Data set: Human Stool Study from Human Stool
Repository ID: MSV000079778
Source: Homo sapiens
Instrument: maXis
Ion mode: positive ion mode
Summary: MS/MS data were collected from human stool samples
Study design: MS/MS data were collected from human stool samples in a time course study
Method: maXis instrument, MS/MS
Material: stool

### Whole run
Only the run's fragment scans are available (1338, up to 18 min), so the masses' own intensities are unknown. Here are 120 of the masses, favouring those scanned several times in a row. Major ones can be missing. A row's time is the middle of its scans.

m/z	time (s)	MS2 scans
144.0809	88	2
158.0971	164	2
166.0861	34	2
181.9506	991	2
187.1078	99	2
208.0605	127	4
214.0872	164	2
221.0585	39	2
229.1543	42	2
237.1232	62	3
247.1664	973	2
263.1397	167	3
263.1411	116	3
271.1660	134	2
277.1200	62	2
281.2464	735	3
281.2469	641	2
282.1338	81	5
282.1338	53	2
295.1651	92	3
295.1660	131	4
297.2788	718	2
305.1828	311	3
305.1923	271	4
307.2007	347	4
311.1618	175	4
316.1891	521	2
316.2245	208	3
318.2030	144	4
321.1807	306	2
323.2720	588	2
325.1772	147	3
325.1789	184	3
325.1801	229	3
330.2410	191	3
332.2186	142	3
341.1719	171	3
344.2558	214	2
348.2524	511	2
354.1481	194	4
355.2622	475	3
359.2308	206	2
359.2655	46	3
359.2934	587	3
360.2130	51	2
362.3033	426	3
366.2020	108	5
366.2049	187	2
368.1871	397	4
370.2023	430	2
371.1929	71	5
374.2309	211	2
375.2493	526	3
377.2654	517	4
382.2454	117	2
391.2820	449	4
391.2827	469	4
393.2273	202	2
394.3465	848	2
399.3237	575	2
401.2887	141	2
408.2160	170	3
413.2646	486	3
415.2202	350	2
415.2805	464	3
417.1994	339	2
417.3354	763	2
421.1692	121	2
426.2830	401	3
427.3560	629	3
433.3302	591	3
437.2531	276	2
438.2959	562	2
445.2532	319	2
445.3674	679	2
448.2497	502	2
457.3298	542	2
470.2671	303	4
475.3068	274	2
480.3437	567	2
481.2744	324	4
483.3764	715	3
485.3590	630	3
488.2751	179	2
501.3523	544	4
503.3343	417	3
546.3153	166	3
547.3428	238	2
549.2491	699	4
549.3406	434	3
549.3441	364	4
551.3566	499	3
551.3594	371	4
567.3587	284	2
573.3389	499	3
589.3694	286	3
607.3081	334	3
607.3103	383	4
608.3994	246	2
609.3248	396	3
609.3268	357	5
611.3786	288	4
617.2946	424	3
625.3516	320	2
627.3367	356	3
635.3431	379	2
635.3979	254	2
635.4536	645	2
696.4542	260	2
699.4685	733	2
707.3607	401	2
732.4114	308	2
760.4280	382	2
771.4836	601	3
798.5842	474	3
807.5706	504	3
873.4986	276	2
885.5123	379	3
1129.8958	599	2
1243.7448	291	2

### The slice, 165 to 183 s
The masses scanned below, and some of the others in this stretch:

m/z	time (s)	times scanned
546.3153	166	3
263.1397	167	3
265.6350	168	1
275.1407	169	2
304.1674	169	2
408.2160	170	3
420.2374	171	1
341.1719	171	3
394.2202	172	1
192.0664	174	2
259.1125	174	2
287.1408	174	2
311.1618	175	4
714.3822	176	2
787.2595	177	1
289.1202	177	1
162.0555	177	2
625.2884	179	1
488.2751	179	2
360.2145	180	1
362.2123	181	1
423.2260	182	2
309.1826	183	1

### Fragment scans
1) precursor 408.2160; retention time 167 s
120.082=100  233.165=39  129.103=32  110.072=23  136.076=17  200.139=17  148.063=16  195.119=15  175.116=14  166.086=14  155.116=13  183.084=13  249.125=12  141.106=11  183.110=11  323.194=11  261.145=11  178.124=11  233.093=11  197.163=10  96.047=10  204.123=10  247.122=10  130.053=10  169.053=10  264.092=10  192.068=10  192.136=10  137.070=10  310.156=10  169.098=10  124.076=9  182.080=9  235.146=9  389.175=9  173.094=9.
By mass alone: 129.103 C6H13N2O+, 124.076 C7H10NO+.

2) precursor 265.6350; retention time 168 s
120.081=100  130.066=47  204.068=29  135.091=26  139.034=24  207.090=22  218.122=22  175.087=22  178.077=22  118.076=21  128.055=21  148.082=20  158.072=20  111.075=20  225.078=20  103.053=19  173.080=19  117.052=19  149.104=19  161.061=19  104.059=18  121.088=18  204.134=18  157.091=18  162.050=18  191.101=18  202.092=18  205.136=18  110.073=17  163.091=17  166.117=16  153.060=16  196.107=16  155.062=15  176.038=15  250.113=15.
No confident match or formula.

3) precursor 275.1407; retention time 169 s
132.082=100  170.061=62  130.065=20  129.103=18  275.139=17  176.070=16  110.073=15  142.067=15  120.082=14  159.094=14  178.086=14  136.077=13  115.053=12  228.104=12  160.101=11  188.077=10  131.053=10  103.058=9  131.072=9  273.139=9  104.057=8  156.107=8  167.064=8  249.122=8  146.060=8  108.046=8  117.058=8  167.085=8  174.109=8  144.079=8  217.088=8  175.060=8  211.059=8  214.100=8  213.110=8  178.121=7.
By mass alone: 130.065 C9H8N+, 115.053 C9H7+.

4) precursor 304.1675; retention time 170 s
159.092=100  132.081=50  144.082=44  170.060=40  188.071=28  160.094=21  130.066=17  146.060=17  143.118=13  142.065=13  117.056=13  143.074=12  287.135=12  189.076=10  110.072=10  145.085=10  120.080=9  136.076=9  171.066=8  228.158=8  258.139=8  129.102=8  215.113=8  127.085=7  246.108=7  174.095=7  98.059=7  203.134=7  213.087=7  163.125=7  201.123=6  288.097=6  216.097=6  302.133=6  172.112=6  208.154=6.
By mass alone: 172.112 C12H14N+, 143.118 C7H15N2O+, 142.065 C10H8N+, 136.076 C8H10NO+, 132.081 C9H10N+, 120.080 C8H10N+.

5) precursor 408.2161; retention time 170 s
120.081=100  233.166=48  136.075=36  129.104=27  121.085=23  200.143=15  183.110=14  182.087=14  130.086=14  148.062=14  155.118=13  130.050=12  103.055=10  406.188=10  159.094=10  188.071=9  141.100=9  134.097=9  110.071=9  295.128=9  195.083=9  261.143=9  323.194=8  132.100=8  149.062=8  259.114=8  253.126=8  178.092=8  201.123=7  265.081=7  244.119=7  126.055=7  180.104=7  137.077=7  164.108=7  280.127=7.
By mass alone: 155.118 C8H15N2O+, 134.097 C9H12N+, 126.055 C6H8NO2+, 120.081 C8H10N+.

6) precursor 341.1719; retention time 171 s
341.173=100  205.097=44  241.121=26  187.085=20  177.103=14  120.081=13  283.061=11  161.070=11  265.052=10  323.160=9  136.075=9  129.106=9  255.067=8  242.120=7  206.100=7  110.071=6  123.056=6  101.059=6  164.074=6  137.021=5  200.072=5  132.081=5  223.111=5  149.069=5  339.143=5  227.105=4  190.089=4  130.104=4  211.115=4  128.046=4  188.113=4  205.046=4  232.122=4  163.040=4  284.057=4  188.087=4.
Losses from the precursor: H2O to 323.160. By mass alone: 132.081 C9H10N+, 120.081 C8H10N+.

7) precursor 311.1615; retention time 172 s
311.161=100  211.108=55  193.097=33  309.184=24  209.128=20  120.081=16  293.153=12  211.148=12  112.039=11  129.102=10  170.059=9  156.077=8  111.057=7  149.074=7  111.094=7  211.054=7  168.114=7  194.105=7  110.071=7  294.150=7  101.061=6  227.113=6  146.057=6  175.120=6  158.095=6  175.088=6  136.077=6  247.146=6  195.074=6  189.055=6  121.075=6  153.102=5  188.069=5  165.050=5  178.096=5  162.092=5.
Losses from the precursor: CH2O2 + H2O to 247.146. By mass alone: 158.095 C11H12N+, 120.081 C8H10N+, 112.039 C5H6NO2+.

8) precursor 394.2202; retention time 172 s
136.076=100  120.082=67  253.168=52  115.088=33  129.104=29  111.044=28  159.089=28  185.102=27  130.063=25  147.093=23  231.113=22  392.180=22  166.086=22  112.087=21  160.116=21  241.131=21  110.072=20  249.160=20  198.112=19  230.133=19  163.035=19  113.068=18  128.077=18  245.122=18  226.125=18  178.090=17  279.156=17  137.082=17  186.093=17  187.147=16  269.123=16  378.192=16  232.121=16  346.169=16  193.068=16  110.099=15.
By mass alone: 136.076 C8H10NO+, 111.044 C6H7O2+.

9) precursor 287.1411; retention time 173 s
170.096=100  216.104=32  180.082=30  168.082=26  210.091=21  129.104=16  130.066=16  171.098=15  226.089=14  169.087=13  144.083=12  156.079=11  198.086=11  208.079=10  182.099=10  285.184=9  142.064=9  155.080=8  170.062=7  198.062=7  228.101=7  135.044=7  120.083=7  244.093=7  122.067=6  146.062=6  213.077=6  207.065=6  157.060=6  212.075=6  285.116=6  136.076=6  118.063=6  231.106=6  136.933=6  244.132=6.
Ranked ion formulas (unconfirmed): C13H23N2O3S+, score 0.27. By mass alone: 170.096 C12H12N+.

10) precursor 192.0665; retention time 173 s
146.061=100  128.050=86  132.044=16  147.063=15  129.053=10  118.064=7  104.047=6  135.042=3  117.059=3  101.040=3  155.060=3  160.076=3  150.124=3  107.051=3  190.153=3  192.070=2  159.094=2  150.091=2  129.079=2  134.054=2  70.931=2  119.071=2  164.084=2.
Composition C10H10NO3+; not identified further. A better scan would help confirm this.

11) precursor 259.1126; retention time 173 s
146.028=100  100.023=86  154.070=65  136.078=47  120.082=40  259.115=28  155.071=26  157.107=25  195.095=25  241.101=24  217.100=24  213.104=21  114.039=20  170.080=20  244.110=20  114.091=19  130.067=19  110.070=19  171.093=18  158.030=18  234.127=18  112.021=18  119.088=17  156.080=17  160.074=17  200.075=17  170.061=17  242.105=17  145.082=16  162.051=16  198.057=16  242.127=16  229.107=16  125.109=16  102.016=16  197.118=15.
Losses from the precursor: H2O to 241.101, C2H2O to 217.100, CH2O2 + H2O to 195.095. By mass alone: 114.091 C6H12NO+.

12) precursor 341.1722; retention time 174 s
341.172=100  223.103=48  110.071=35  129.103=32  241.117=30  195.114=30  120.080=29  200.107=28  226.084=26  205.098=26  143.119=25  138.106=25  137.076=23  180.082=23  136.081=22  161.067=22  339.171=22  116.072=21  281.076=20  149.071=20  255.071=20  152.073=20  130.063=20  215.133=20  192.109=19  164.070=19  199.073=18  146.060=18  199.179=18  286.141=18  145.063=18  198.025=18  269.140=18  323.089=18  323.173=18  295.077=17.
Best ion formula, uncertain: C16H25N2O6+. A better scan would help confirm this. (p = 0.68).
Peaks:
- 120.080: C8H10N+
- 130.063: C9H8N+
- 145.063: C10H9O+
- 146.060: C9H8NO+
- 149.071: C8H9N2O+
- 164.070: C9H10NO2+
- 195.114: C15H15+
- 199.073: C13H11O2+
- 200.107: C13H14NO+
- 226.084: C14H12NO2+
- 241.117: C11H17N2O4+
- 341.172: C16H25N2O6+ (precursor)
Structure candidates for C16H24N2O6 [M+H]+, most likely first:
- 24% Cc1cccc(C(O)CN(CCO)C(=O)OC(C)(C)C)c1[N+](=O)[O-]
- 76% other

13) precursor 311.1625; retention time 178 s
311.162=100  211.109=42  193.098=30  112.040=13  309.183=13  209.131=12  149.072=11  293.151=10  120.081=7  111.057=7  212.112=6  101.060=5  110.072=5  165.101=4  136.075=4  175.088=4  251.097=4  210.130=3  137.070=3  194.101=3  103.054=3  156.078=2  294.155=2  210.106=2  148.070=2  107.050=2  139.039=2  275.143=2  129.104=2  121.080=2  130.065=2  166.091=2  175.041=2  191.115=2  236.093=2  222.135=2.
Ranked ion formulas (unconfirmed): C14H24N4O2P+, score 0.12. Losses from the precursor: H2O to 293.151. By mass alone: 120.081 C8H10N+, 112.040 C5H6NO2+, 103.054 C8H7+, 101.060 C5H9O2+.

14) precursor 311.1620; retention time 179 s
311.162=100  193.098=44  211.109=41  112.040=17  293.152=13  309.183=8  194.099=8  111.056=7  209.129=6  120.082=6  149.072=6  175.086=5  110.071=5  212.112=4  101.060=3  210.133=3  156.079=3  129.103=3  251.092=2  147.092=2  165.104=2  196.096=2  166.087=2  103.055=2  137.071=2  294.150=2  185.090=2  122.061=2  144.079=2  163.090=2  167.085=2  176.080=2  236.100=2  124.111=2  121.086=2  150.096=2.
Ranked ion formulas (unconfirmed): C14H24N4O2P+, score 0.14. Losses from the precursor: H2O to 293.152. By mass alone: 129.103 C6H13N2O+.

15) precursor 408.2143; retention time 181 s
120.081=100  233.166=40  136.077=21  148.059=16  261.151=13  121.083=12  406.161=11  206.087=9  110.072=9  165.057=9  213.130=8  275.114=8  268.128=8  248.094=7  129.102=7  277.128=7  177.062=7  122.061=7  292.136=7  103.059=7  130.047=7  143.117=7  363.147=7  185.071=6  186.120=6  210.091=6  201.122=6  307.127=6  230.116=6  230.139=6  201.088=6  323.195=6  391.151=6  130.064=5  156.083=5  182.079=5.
Best ion formula, uncertain: C20H30N3O6+. A better scan would help confirm this. (p = 0.58).
Peaks:
- 120.081: C8H10N+
- 129.102: C6H13N2O+
- 130.064: C9H8N+
- 143.117: C7H15N2O+
- 148.059: C5H10NO4+
- 182.079: C9H12NO3+
- 185.071: C11H9N2O+
- 201.122: C9H17N2O3+
- 210.091: C14H12NO+
- 230.116: C14H16NO2+
- 268.128: C12H18N3O4+
- 307.127: C15H19N2O5+
- 323.195: C17H27N2O4+ (loss of C3H3NO2)
Structure candidates for C20H29N3O6 [M+H]+, most likely first:
- 12% Phe-Leu-Glu, CC(C)CC(NC(=O)C(N)Cc1ccccc1)C(=O)NC(CCC(=O)O)C(=O)O
- 4% Phe-Ile-Glu, CCC(C)C(NC(=O)C(N)Cc1ccccc1)C(=O)NC(CCC(=O)O)C(=O)O
- 84% other

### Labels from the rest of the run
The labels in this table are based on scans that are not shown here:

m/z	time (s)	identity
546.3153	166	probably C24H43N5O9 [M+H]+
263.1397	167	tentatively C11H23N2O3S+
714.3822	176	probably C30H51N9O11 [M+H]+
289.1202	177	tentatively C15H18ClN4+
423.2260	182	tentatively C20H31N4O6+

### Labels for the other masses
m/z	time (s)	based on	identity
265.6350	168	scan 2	unknown
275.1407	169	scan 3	unknown
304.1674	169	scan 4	unknown
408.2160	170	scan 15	tentatively C20H30N3O6+
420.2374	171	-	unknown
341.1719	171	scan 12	tentatively C16H25N2O6+
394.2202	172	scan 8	unknown
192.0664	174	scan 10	probably C10H10NO3+
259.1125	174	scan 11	unknown
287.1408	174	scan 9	unknown
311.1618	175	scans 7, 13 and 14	unknown
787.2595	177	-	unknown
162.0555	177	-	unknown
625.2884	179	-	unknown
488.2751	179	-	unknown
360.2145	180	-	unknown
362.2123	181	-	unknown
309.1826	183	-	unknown